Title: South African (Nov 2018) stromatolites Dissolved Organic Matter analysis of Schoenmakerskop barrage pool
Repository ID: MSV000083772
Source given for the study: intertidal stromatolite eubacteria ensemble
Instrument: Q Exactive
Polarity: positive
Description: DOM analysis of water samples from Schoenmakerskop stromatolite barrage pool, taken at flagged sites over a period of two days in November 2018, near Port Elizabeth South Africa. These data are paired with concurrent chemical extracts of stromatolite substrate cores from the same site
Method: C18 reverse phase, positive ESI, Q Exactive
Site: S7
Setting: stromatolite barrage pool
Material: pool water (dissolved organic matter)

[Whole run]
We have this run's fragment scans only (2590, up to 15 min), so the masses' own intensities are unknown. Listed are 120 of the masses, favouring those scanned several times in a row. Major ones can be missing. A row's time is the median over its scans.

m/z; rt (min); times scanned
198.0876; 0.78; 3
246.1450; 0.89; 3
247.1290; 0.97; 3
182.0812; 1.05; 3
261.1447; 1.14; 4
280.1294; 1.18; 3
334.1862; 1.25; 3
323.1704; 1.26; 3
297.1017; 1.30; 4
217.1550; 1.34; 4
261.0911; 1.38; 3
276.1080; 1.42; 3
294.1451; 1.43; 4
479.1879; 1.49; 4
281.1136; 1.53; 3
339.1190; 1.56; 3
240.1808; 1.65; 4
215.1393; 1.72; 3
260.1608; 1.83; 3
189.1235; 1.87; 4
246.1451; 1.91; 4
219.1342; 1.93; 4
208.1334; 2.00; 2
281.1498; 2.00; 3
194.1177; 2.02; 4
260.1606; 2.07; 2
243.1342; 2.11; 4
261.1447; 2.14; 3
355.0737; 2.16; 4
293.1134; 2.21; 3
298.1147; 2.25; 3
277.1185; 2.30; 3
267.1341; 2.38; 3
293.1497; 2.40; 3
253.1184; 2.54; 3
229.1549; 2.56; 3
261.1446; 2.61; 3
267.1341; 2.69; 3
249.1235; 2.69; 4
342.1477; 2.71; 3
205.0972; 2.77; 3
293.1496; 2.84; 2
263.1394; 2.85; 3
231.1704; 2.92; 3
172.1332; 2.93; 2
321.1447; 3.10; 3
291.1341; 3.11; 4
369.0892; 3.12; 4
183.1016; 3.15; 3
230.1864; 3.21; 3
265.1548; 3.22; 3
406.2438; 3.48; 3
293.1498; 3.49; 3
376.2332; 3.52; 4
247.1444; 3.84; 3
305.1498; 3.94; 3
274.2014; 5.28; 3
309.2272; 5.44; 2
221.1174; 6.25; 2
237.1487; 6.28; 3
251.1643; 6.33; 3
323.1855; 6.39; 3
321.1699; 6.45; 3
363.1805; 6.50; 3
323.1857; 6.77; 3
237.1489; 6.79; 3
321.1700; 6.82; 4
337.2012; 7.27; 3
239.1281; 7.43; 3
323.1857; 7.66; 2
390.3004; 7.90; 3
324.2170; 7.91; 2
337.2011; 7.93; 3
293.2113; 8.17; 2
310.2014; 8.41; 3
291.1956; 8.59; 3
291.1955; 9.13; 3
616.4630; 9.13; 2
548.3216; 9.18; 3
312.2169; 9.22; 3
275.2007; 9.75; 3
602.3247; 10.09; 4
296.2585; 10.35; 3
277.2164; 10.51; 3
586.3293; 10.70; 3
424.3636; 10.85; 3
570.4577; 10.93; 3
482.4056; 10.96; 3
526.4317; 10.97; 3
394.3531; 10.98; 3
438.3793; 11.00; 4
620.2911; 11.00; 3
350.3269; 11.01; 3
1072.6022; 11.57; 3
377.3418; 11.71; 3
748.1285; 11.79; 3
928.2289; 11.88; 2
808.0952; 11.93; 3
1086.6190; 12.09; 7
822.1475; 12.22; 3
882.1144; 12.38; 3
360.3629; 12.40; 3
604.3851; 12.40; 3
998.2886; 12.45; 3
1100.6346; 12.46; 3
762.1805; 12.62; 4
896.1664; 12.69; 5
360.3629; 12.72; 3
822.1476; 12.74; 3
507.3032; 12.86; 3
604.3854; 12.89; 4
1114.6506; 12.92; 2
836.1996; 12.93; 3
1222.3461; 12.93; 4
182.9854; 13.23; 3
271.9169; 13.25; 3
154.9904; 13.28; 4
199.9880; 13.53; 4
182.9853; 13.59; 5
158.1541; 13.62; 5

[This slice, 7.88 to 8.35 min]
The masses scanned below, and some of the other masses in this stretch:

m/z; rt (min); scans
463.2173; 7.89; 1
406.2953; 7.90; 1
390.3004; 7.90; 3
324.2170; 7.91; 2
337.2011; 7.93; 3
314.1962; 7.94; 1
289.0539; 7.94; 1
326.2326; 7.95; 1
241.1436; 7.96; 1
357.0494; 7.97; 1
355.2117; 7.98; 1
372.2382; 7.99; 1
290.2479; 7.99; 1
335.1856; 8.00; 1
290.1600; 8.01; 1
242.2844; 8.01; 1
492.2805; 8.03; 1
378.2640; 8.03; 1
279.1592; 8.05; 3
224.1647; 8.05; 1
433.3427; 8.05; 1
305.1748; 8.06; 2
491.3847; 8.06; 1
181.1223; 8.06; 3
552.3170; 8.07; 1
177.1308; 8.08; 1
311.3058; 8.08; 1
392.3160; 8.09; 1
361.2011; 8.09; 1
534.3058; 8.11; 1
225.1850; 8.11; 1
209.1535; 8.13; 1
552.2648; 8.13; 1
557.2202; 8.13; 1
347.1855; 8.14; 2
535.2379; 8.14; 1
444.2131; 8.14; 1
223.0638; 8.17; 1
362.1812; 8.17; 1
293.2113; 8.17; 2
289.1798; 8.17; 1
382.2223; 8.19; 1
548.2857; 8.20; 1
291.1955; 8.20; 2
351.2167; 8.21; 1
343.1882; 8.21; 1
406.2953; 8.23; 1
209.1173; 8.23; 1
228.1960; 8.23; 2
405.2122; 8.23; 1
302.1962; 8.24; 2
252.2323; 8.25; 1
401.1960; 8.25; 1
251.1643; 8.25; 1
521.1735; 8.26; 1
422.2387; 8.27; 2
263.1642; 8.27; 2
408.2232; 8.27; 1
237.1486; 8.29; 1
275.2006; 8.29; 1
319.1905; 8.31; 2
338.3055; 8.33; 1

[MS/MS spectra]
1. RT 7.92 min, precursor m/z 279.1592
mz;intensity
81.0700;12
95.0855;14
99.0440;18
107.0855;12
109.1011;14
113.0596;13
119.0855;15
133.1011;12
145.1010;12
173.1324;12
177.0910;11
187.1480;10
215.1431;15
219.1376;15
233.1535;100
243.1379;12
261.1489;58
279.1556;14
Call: C16H23O4+; most likely C16H22O4 as [M+H]+. No structure assigned.
Peak assignments: 261.1489 C16H21O3+ (H2O lost) | 243.1379 C16H19O2+ (2 H2O lost) | 233.1535 C15H21O2+ (CH2O2 lost) | 219.1376 C14H19O2+ (C2H4O2 lost) | 215.1431 C15H19O+ (CH2O2 + H2O lost) | 187.1480 C14H19+ (C2H4O4 lost) | 177.0910 C11H13O2+ | 173.1324 C13H17+ | 145.1010 C11H13+ | 119.0855 C9H11+ | 113.0596 C6H9O2+ | 109.1011 C8H13+ | 107.0855 C8H11+ | 99.0440 C5H7O2+ | 95.0855 C7H11+ | 81.0700 C6H9+

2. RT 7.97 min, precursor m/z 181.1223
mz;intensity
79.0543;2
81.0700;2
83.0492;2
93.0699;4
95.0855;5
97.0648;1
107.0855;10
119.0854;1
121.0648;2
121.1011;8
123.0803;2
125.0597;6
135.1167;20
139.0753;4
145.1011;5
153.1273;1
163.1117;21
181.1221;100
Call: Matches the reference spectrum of Dihydroactinidiolide. Formula C11H16O2, ion [M+H]+, structure CC1(C)CCCC2(C)OC(=O)C=C12. Class: Benzofurans.
Peak assignments: 181.1221 precursor | 163.1117 C11H15O+ (H2O lost) | 153.1273 C10H17O+ (CO lost) | 145.1011 C11H13+ (2 H2O lost) | 139.0753 C8H11O2+ (C3H6 lost) | 135.1167 C10H15+ (CH2O2 lost) | 125.0597 C7H9O2+ (C4H8 lost) | 121.0648 C8H9O+ (C3H8O lost) | 119.0854 C9H11+ (C2H6O2 lost) | 107.0855 C8H11+ (C3H6O2 lost) | 97.0648 C6H9O+ (C5H8O lost) | 95.0855 C7H11+ (C4H6O2 lost) | 93.0699 C7H9+ (C4H8O2 lost) | 81.0700 C6H9+ | 79.0543 C6H7+

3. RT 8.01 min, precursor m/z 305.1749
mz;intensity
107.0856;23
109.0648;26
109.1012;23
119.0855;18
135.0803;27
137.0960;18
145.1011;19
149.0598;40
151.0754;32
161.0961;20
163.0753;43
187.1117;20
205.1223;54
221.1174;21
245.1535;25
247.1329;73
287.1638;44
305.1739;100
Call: Ion formula C18H25O4+; adduct and structure open.
Peak assignments: 305.1739 precursor | 287.1638 C18H23O3+ (H2O lost) | 247.1329 C15H19O3+ (C3H6O lost) | 245.1535 C16H21O2+ (C2H4O2 lost) | 221.1174 C13H17O3+ (C5H8O lost) | 205.1223 C13H17O2+ | 187.1117 C13H15O+ | 163.0753 C10H11O2+ | 161.0961 C11H13O+ | 151.0754 C9H11O2+ | 149.0598 C9H9O2+ | 145.1011 C11H13+ | 137.0960 C9H13O+ | 135.0803 C9H11O+ | 119.0855 C9H11+ | 109.1012 C8H13+ | 109.0648 C7H9O+ | 107.0856 C8H11+

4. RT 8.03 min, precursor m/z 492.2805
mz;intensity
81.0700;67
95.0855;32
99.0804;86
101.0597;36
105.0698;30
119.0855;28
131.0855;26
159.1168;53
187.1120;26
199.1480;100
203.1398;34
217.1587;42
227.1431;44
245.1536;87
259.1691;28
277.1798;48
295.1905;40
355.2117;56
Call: C23H42NO10+; most likely C23H38O10 as [M+NH4]+. No structure assigned.
Peak assignments: 355.2117 C19H31O6+ | 295.1905 C17H27O4+ | 259.1691 C17H23O2+ | 245.1536 C16H21O2+ | 227.1431 C16H19O+ | 217.1587 C15H21O+ | 199.1480 C15H19+ | 187.1120 C13H15O+ | 159.1168 C12H15+ | 131.0855 C10H11+ | 119.0855 C9H11+ | 105.0698 C8H9+ | 101.0597 C5H9O2+ | 99.0804 C6H11O+ | 95.0855 C7H11+ | 81.0700 C6H9+

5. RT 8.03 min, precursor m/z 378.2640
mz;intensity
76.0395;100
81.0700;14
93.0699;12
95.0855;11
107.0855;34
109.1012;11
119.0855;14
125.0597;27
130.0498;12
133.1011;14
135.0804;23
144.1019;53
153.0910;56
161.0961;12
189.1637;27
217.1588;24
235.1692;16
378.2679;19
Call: Ion formula C22H36NO4+; adduct and structure open.
Peak assignments: 378.2679 precursor | 235.1692 C15H23O2+ | 217.1588 C15H21O+ | 189.1637 C14H21+ | 161.0961 C11H13O+ | 153.0910 C9H13O2+ | 144.1019 C7H14NO2+ | 135.0804 C9H11O+ | 130.0498 C5H8NO3+ | 125.0597 C7H9O2+ | 119.0855 C9H11+ | 109.1012 C8H13+ | 107.0855 C8H11+ | 95.0855 C7H11+ | 93.0699 C7H9+ | 81.0700 C6H9+ | 76.0395 C2H6NO2+

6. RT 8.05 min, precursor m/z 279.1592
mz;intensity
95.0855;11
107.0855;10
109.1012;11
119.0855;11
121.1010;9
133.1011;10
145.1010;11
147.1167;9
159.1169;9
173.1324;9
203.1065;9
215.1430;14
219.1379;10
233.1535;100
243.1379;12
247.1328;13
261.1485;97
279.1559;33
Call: C16H23O4+; most likely C16H22O4 as [M+H]+. No structure assigned.
Peak assignments: 279.1559 precursor | 261.1485 C16H21O3+ (H2O lost) | 247.1328 C15H19O3+ (CH4O lost) | 243.1379 C16H19O2+ (2 H2O lost) | 233.1535 C15H21O2+ (CH2O2 lost) | 219.1379 C14H19O2+ (C2H4O2 lost) | 215.1430 C15H19O+ (CH2O2 + H2O lost) | 203.1065 C13H15O2+ (C3H8O2 lost) | 173.1324 C13H17+ | 159.1169 C12H15+ | 147.1167 C11H15+ | 145.1010 C11H13+ | 119.0855 C9H11+ | 109.1012 C8H13+ | 107.0855 C8H11+ | 95.0855 C7H11+

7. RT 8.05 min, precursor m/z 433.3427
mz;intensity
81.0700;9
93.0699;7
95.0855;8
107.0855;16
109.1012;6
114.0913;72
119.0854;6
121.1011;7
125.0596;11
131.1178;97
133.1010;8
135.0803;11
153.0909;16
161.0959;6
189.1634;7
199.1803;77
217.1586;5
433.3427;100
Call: Ion formula C26H45N2O3+; adduct and structure open. This ion alone may not settle the call.
Peak assignments: 433.3427 precursor | 217.1586 C15H21O+ | 199.1803 C11H23N2O+ | 189.1634 C14H21+ | 161.0959 C11H13O+ | 153.0909 C9H13O2+ | 135.0803 C9H11O+ | 131.1178 C6H15N2O+ | 125.0596 C7H9O2+ | 119.0854 C9H11+ | 114.0913 C6H12NO+ | 109.1012 C8H13+ | 107.0855 C8H11+ | 95.0855 C7H11+ | 93.0699 C7H9+ | 81.0700 C6H9+

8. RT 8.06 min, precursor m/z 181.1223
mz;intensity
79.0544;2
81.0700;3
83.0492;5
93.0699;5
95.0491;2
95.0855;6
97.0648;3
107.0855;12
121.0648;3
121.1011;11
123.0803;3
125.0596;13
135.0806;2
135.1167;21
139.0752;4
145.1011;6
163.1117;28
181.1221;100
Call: C11H16O2, seen as [M+H]+. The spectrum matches Dihydroactinidiolide, CC1(C)CCCC2(C)OC(=O)C=C12 (MSI level 2). Class: Organoheterocyclic compounds / Benzofurans.
Peak assignments: 181.1221 precursor | 163.1117 C11H15O+ (H2O lost) | 145.1011 C11H13+ (2 H2O lost) | 139.0752 C8H11O2+ (C3H6 lost) | 135.1167 C10H15+ (CH2O2 lost) | 125.0596 C7H9O2+ (C4H8 lost) | 121.0648 C8H9O+ (C3H8O lost) | 107.0855 C8H11+ (C3H6O2 lost) | 97.0648 C6H9O+ (C5H8O lost) | 95.0855 C7H11+ (C4H6O2 lost) | 93.0699 C7H9+ (C4H8O2 lost) | 81.0700 C6H9+ | 79.0544 C6H7+

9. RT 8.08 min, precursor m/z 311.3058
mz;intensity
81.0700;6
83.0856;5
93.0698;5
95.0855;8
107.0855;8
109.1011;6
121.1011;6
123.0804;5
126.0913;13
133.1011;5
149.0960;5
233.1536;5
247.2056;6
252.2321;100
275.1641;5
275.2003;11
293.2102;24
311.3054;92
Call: Best ion formula, uncertain: C19H39N2O+.
Peak assignments: 311.3054 precursor | 252.2321 C16H30NO+ (C3H9N lost) | 149.0960 C10H13O+ | 126.0913 C7H12NO+ | 109.1011 C8H13+ | 107.0855 C8H11+ | 95.0855 C7H11+ | 93.0698 C7H9+ | 83.0856 C6H11+ | 81.0700 C6H9+

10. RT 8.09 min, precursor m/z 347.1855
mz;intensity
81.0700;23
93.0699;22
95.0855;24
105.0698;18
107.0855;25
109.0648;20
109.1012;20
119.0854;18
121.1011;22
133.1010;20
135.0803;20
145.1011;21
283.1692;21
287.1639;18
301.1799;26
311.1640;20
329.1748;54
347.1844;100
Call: Ion formula C20H27O5+; adduct and structure open.
Peak assignments: 347.1844 precursor | 329.1748 C20H25O4+ (H2O lost) | 311.1640 C20H23O3+ (2 H2O lost) | 301.1799 C19H25O3+ (CH2O2 lost) | 287.1639 C18H23O3+ (C2H4O2 lost) | 283.1692 C19H23O2+ (CH2O2 + H2O lost) | 145.1011 C11H13+ | 135.0803 C9H11O+ | 119.0854 C9H11+ | 109.1012 C8H13+ | 109.0648 C7H9O+ | 107.0855 C8H11+ | 105.0698 C8H9+ | 95.0855 C7H11+ | 93.0699 C7H9+ | 81.0700 C6H9+

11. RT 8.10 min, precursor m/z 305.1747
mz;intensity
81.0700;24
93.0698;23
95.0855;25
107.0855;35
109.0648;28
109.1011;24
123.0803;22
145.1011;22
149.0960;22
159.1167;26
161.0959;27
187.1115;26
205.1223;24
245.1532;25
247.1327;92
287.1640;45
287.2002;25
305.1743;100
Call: Ion formula C18H25O4+; adduct and structure open.
Peak assignments: 305.1743 precursor | 287.1640 C18H23O3+ (H2O lost) | 247.1327 C15H19O3+ (C3H6O lost) | 245.1532 C16H21O2+ (C2H4O2 lost) | 205.1223 C13H17O2+ | 187.1115 C13H15O+ | 161.0959 C11H13O+ | 159.1167 C12H15+ | 149.0960 C10H13O+ | 145.1011 C11H13+ | 109.1011 C8H13+ | 109.0648 C7H9O+ | 107.0855 C8H11+ | 95.0855 C7H11+ | 93.0698 C7H9+ | 81.0700 C6H9+

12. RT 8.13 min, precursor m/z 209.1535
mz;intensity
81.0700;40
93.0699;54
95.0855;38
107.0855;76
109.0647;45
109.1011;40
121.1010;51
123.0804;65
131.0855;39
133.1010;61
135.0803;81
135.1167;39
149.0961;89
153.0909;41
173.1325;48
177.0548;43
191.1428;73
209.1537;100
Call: Ion formula C13H21O2+; adduct and structure open.
Peak assignments: 209.1537 precursor | 191.1428 C13H19O+ (H2O lost) | 173.1325 C13H17+ (2 H2O lost) | 153.0909 C9H13O2+ (C4H8 lost) | 149.0961 C10H13O+ (C3H8O lost) | 135.1167 C10H15+ (C3H6O2 lost) | 135.0803 C9H11O+ (C4H10O lost) | 131.0855 C10H11+ | 109.1011 C8H13+ | 109.0647 C7H9O+ | 107.0855 C8H11+ | 95.0855 C7H11+ | 93.0699 C7H9+ | 81.0700 C6H9+

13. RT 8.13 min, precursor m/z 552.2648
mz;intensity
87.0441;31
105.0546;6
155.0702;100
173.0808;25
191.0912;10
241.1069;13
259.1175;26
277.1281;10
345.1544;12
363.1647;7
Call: Likely CC(O)CC(=O)OC(C)CC(=O)OC(C)CC(=O)OC(C)CC(=O)OC(C)CC(=O)OC(C)CC(=O)O (C24H38O13, [M+NH4]+). Class: Carboxylic acids and derivatives.
Chance of each structure for C24H38O13 [M+NH4]+: CC(O)CC(=O)OC(C)CC(=O)OC(C)CC(=O)OC(C)CC(=O)OC(C)CC(=O)OC(C)CC(=O)O 0.76 | something else 0.24
Peak assignments: 363.1647 C16H27O9+ | 345.1544 C16H25O8+ | 277.1281 C12H21O7+ | 259.1175 C12H19O6+ | 241.1069 C12H17O5+ | 191.0912 C8H15O5+ | 173.0808 C8H13O4+ | 155.0702 C8H11O3+ | 105.0546 C4H9O3+ | 87.0441 C4H7O2+

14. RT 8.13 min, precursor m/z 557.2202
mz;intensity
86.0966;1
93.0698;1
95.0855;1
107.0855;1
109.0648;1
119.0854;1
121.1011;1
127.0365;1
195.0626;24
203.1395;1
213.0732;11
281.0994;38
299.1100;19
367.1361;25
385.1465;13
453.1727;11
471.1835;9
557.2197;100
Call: Appears at about the same time as scan 13, and together they fit one molecule, C24H38O13, as [M+NH4]+ there and [M+Na]+ here. Likely CC(O)CC(=O)OC(C)CC(=O)OC(C)CC(=O)OC(C)CC(=O)OC(C)CC(=O)OC(C)CC(=O)O (C24H38O13, [M+Na]+). Class: Carboxylic acids and derivatives.
Chance of each structure for C24H38O13 [M+Na]+: CC(O)CC(=O)OC(C)CC(=O)OC(C)CC(=O)OC(C)CC(=O)OC(C)CC(=O)OC(C)CC(=O)O 0.79 | something else 0.21
Peak assignments: 557.2197 precursor | 471.1835 C20H32NaO11+ (C4H6O2 lost) | 453.1727 C20H30NaO10+ | 385.1465 C16H26NaO9+ | 367.1361 C16H24NaO8+ | 299.1100 C12H20NaO7+ | 281.0994 C12H18NaO6+ | 213.0732 C8H14NaO5+ | 195.0626 C8H12NaO4+

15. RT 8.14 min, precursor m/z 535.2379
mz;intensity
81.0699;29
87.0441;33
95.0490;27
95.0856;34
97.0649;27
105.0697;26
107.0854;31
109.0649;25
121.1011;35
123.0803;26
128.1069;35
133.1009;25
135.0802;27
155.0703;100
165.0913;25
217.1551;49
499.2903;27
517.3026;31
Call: [M+H]+ of C24H38O13; best candidate, uncertain: CC(O)CC(=O)OC(C)CC(=O)OC(C)CC(=O)OC(C)CC(=O)OC(C)CC(=O)OC(C)CC(=O)O. A better scan would help confirm this.
Chance of each structure for C24H38O13 [M+H]+: CC(O)CC(=O)OC(C)CC(=O)OC(C)CC(=O)OC(C)CC(=O)OC(C)CC(=O)OC(C)CC(=O)O 0.66 | something else 0.34
Peak assignments: 165.0913 C10H13O2+ | 155.0703 C8H11O3+ | 135.0802 C9H11O+ | 109.0649 C7H9O+ | 107.0854 C8H11+ | 105.0697 C8H9+ | 97.0649 C6H9O+ | 95.0856 C7H11+ | 95.0490 C6H7O+ | 87.0441 C4H7O2+ | 81.0699 C6H9+

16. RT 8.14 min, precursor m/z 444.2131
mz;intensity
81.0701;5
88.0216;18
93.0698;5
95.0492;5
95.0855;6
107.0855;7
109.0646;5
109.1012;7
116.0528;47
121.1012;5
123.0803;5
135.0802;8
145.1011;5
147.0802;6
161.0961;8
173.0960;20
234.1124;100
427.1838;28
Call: C23H30N3O6+; most likely C23H26N2O6 as [M+NH4]+. No structure assigned.
Chance of each structure for C23H26N2O6 [M+NH4]+: CC(C)(c1ccc(OCC2CNC(=O)O2)cc1)c1ccc(OCC2CNC(=O)O2)cc1 0.43 | something else 0.57
Peak assignments: 234.1124 C13H16NO3+ | 173.0960 C12H13O+ | 161.0961 C11H13O+ | 147.0802 C10H11O+ | 145.1011 C11H13+ | 135.0802 C9H11O+ | 109.1012 C8H13+ | 109.0646 C7H9O+ | 107.0855 C8H11+ | 95.0855 C7H11+ | 95.0492 C6H7O+ | 93.0698 C7H9+ | 81.0701 C6H9+

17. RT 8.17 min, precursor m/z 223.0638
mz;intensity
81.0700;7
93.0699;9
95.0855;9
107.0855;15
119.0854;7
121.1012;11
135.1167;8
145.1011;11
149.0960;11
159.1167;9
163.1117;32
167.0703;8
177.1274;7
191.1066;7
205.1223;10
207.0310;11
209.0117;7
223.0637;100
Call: Small ions: 119.0854 C9H11+, 107.0855 C8H11+, 95.0855 C7H11+, 93.0699 C7H9+, 81.0700 C6H9+.

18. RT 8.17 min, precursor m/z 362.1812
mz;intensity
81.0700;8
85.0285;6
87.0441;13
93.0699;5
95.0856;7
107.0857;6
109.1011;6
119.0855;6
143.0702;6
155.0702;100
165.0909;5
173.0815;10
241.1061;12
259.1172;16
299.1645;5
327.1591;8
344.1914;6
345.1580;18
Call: [M+NH4]+ of C16H24O8; best candidate, uncertain: CC1CC(=O)OC(C)CC(=O)OC(C)CC(=O)OC(C)CC(=O)O1.
Chance of each structure for C16H24O8 [M+NH4]+: CC1CC(=O)OC(C)CC(=O)OC(C)CC(=O)OC(C)CC(=O)O1 0.52 | something else 0.48
Peak assignments: 259.1172 C12H19O6+ | 241.1061 C12H17O5+ | 173.0815 C8H13O4+ | 165.0909 C10H13O2+ | 155.0702 C8H11O3+ | 143.0702 C7H11O3+ | 119.0855 C9H11+ | 109.1011 C8H13+ | 107.0857 C8H11+ | 95.0856 C7H11+ | 93.0699 C7H9+ | 87.0441 C4H7O2+ | 85.0285 C4H5O2+ | 81.0700 C6H9+

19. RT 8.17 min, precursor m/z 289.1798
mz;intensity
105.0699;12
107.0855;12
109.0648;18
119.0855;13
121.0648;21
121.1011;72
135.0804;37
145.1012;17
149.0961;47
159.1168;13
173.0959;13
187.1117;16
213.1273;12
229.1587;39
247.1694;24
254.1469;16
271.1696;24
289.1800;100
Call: Ion formula C18H25O3+; adduct and structure open.
Peak assignments: 289.1800 precursor | 271.1696 C18H23O2+ (H2O lost) | 247.1694 C16H23O2+ (C2H2O lost) | 229.1587 C16H21O+ (C2H4O2 lost) | 213.1273 C15H17O+ (C3H8O2 lost) | 187.1117 C13H15O+ | 173.0959 C12H13O+ | 159.1168 C12H15+ | 149.0961 C10H13O+ | 145.1012 C11H13+ | 135.0804 C9H11O+ | 121.0648 C8H9O+ | 119.0855 C9H11+ | 109.0648 C7H9O+ | 107.0855 C8H11+ | 105.0699 C8H9+

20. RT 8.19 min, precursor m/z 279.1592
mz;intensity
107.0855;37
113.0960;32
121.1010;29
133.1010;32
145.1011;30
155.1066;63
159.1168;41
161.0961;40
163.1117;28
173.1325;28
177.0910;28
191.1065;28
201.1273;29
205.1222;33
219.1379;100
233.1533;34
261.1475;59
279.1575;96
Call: C16H23O4+; most likely C16H22O4 as [M+H]+. No structure assigned.
Peak assignments: 279.1575 precursor | 233.1533 C15H21O2+ (CH2O2 lost) | 219.1379 C14H19O2+ (C2H4O2 lost) | 205.1222 C13H17O2+ (C3H6O2 lost) | 201.1273 C14H17O+ (C2H6O3 lost) | 191.1065 C12H15O2+ (C4H8O2 lost) | 177.0910 C11H13O2+ | 173.1325 C13H17+ | 163.1117 C11H15O+ | 161.0961 C11H13O+ | 159.1168 C12H15+ | 155.1066 C9H15O2+ | 145.1011 C11H13+ | 113.0960 C7H13O+ | 107.0855 C8H11+

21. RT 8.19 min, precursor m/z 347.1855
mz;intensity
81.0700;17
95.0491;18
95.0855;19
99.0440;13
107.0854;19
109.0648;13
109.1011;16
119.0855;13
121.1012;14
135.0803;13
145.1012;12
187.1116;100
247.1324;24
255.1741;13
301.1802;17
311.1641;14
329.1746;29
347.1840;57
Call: Ion formula C20H27O5+; adduct and structure open.
Peak assignments: 347.1840 precursor | 329.1746 C20H25O4+ (H2O lost) | 311.1641 C20H23O3+ (2 H2O lost) | 301.1802 C19H25O3+ (CH2O2 lost) | 255.1741 C18H23O+ (C2H4O4 lost) | 247.1324 C15H19O3+ | 187.1116 C13H15O+ | 145.1012 C11H13+ | 135.0803 C9H11O+ | 119.0855 C9H11+ | 109.1011 C8H13+ | 109.0648 C7H9O+ | 107.0854 C8H11+ | 99.0440 C5H7O2+ | 95.0855 C7H11+ | 95.0491 C6H7O+ | 81.0700 C6H9+

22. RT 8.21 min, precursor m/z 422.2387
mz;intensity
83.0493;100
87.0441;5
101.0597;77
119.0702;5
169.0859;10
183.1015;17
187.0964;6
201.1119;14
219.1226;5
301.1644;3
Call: C19H36NO9+; most likely C19H32O9 as [M+NH4]+. No structure assigned.
Peak assignments: 219.1226 C10H19O5+ | 201.1119 C10H17O4+ | 187.0964 C9H15O4+ | 183.1015 C10H15O3+ | 169.0859 C9H13O3+ | 119.0702 C5H11O3+ | 101.0597 C5H9O2+ | 87.0441 C4H7O2+ | 83.0493 C5H7O+

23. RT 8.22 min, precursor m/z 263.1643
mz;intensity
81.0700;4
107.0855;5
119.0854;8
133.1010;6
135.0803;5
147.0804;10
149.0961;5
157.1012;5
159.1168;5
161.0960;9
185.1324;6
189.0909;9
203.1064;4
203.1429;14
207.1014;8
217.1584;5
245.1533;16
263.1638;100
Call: Ion formula C16H23O3+; adduct and structure open.
Peak assignments: 263.1638 precursor | 245.1533 C16H21O2+ (H2O lost) | 217.1584 C15H21O+ (CH2O2 lost) | 207.1014 C12H15O3+ (C4H8 lost) | 203.1429 C14H19O+ (C2H4O2 lost) | 203.1064 C13H15O2+ (C3H8O lost) | 189.0909 C12H13O2+ (C4H10O lost) | 185.1324 C14H17+ (C2H6O3 lost) | 161.0960 C11H13O+ | 159.1168 C12H15+ | 157.1012 C12H13+ | 149.0961 C10H13O+ | 147.0804 C10H11O+ | 135.0803 C9H11O+ | 119.0854 C9H11+ | 107.0855 C8H11+ | 81.0700 C6H9+

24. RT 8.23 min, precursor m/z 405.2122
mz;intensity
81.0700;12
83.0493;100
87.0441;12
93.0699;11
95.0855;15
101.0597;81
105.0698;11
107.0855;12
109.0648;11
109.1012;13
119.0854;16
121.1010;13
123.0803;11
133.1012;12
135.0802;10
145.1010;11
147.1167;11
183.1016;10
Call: Comes out with scan 22, and the two masses fit one molecule, C19H32O9, as [M+NH4]+ there and [M+H]+ here. That would make the ion C19H33O9+.
Peak assignments: 183.1016 C10H15O3+ | 147.1167 C11H15+ | 145.1010 C11H13+ | 135.0802 C9H11O+ | 119.0854 C9H11+ | 109.1012 C8H13+ | 109.0648 C7H9O+ | 107.0855 C8H11+ | 105.0698 C8H9+ | 101.0597 C5H9O2+ | 95.0855 C7H11+ | 93.0699 C7H9+ | 87.0441 C4H7O2+ | 83.0493 C5H7O+ | 81.0700 C6H9+

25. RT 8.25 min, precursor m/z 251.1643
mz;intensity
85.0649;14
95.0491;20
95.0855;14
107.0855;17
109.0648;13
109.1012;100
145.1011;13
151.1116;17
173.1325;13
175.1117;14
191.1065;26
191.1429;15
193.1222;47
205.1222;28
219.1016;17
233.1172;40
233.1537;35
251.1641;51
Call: Ion formula C15H23O3+; adduct and structure open.
Peak assignments: 251.1641 precursor | 233.1537 C15H21O2+ (H2O lost) | 205.1222 C13H17O2+ (C2H6O lost) | 193.1222 C12H17O2+ (C3H6O lost) | 191.1429 C13H19O+ (C2H4O2 lost) | 191.1065 C12H15O2+ (C3H8O lost) | 175.1117 C12H15O+ (C3H8O2 lost) | 173.1325 C13H17+ (C2H6O3 lost) | 151.1116 C10H15O+ | 145.1011 C11H13+ | 109.1012 C8H13+ | 109.0648 C7H9O+ | 107.0855 C8H11+ | 95.0855 C7H11+ | 95.0491 C6H7O+ | 85.0649 C5H9O+

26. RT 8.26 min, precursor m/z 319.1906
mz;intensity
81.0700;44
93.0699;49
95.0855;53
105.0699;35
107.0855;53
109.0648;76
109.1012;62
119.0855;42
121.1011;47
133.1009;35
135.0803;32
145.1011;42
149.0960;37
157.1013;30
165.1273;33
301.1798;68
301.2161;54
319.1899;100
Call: Ion formula C19H27O4+; adduct and structure open.
Peak assignments: 319.1899 precursor | 301.1798 C19H25O3+ (H2O lost) | 165.1273 C11H17O+ | 157.1013 C12H13+ | 149.0960 C10H13O+ | 145.1011 C11H13+ | 135.0803 C9H11O+ | 119.0855 C9H11+ | 109.1012 C8H13+ | 109.0648 C7H9O+ | 107.0855 C8H11+ | 105.0699 C8H9+ | 95.0855 C7H11+ | 93.0699 C7H9+ | 81.0700 C6H9+

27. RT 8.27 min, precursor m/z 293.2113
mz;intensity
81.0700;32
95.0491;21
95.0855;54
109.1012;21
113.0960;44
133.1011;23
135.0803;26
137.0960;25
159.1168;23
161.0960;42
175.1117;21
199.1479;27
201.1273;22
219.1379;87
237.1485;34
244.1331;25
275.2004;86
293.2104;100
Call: C18H29O3+; most likely C18H28O3 as [M+H]+. No structure assigned.
Chance of each structure for C18H28O3 [M+H]+: CC(=O)CCC1C(C)=CC(=O)C2C(C)(C)CC(O)CC12C 0.42 | 8-[3-oxo-2-[(E)-pent-2-enyl]cyclopenten-1-yl]octanoic acid, CCC=CCC1=C(CCCCCCCC(=O)O)CCC1=O 0.03 | something else 0.55
Peak assignments: 293.2104 precursor | 275.2004 C18H27O2+ (H2O lost) | 237.1485 C14H21O3+ (C4H8 lost) | 219.1379 C14H19O2+ (C4H10O lost) | 199.1479 C15H19+ | 175.1117 C12H15O+ | 161.0960 C11H13O+ | 159.1168 C12H15+ | 137.0960 C9H13O+ | 135.0803 C9H11O+ | 113.0960 C7H13O+ | 109.1012 C8H13+ | 95.0855 C7H11+ | 95.0491 C6H7O+ | 81.0700 C6H9+

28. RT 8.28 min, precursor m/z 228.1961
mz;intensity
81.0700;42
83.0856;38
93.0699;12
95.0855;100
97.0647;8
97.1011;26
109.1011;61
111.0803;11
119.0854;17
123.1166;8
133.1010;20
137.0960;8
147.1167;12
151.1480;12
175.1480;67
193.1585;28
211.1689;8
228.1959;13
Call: Ion formula C13H26NO2+; adduct and structure open. Class: Fatty Acyls.
Peak assignments: 228.1959 precursor | 211.1689 C13H23O2+ (NH3 lost) | 193.1585 C13H21O+ (H2O + NH3 lost) | 175.1480 C13H19+ (2 H2O + NH3 lost) | 151.1480 C11H19+ (C2H7NO2 lost) | 147.1167 C11H15+ | 123.1166 C9H15+ | 119.0854 C9H11+ | 111.0803 C7H11O+ | 109.1011 C8H13+ | 97.1011 C7H13+ | 97.0647 C6H9O+ | 95.0855 C7H11+ | 93.0699 C7H9+ | 83.0856 C6H11+ | 81.0700 C6H9+

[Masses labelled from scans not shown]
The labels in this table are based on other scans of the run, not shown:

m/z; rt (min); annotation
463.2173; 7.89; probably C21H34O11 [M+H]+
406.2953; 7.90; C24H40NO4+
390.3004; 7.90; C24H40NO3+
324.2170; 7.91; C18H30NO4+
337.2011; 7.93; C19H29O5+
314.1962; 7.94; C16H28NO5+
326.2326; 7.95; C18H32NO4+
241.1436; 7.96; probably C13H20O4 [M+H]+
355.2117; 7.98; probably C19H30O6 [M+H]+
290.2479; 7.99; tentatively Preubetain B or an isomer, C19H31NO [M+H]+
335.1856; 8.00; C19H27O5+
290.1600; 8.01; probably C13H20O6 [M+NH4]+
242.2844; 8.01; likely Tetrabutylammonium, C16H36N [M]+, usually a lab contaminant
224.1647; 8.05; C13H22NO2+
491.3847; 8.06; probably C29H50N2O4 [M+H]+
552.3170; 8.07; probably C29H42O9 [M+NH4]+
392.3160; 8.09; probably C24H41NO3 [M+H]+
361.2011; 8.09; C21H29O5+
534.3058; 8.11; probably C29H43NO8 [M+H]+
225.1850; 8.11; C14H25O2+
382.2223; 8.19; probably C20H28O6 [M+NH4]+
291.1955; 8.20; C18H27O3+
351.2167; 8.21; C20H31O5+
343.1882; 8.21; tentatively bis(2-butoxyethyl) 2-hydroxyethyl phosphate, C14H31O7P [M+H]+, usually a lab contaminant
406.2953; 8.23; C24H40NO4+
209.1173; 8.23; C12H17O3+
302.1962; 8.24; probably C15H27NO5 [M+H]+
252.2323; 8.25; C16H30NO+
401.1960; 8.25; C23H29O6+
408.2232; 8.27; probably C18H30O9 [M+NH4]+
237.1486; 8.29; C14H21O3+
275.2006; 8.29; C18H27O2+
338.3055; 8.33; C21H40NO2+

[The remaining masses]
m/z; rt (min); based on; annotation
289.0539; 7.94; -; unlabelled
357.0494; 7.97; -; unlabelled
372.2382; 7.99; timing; probably [M+NH4]+ of the molecule that gives 355.2117 (C19H30O6)
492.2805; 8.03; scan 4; probably C23H38O10 [M+NH4]+
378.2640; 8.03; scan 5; C22H36NO4+
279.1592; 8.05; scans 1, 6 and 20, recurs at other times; probably C16H22O4 [M+H]+ (perhaps background, or a peak's tail)
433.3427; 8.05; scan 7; probably C26H45N2O3+
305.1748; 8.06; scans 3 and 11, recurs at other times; C18H25O4+ (perhaps background, or a peak's tail)
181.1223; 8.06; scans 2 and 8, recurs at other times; putatively Dihydroactinidiolide, C11H16O2 [M+H]+ (perhaps background, or a peak's tail)
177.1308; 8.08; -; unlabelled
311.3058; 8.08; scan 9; tentatively C19H39N2O+
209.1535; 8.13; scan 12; C13H21O2+
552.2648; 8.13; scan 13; likely CC(O)CC(=O)OC(C)CC(=O)OC(C)CC(=O)OC(C)CC(=O)OC(C)CC(=O)OC(C)CC(=O)O, C24H38O13 [M+NH4]+, usually a lab contaminant
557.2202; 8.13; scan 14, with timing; probably [M+Na]+ of the molecule that gives 552.2648 (C24H38O13), usually a lab contaminant
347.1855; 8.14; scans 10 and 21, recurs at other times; C20H27O5+ (perhaps background, or a peak's tail)
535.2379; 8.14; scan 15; tentatively CC(O)CC(=O)OC(C)CC(=O)OC(C)CC(=O)OC(C)CC(=O)OC(C)CC(=O)OC(C)CC(=O)O, C24H38O13 [M+H]+, usually a lab contaminant
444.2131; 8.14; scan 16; probably C23H26N2O6 [M+NH4]+
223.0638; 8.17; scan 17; unlabelled
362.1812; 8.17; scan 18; tentatively CC1CC(=O)OC(C)CC(=O)OC(C)CC(=O)OC(C)CC(=O)O1, C16H24O8 [M+NH4]+
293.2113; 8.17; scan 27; probably C18H28O3 [M+H]+
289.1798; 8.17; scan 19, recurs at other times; C18H25O3+ (perhaps background, or a peak's tail)
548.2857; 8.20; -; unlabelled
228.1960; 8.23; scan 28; C13H26NO2+
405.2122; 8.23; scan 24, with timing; probably [M+H]+ of the molecule that gives 422.2387 (C19H32O9)
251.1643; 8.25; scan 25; C15H23O3+
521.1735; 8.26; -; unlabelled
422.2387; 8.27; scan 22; probably C19H32O9 [M+NH4]+
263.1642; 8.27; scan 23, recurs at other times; C16H23O3+ (perhaps background, or a peak's tail)
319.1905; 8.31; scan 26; C19H27O4+

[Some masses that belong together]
- At 7.98 min, 2 masses probably come from one molecule, C19H30O6: 355.2117 [M+H]+ and 372.2382 [M+NH4]+.
- At 8.13 min, 2 masses probably come from one molecule, likely CC(O)CC(=O)OC(C)CC(=O)OC(C)CC(=O)OC(C)CC(=O)OC(C)CC(=O)OC(C)CC(=O)O (C24H38O13), usually a lab contaminant: 552.2648 [M+NH4]+ and 557.2202 [M+Na]+.
- At 8.27 min, 2 masses probably come from one molecule, C19H32O9: 422.2387 [M+NH4]+ and 405.2122 [M+H]+.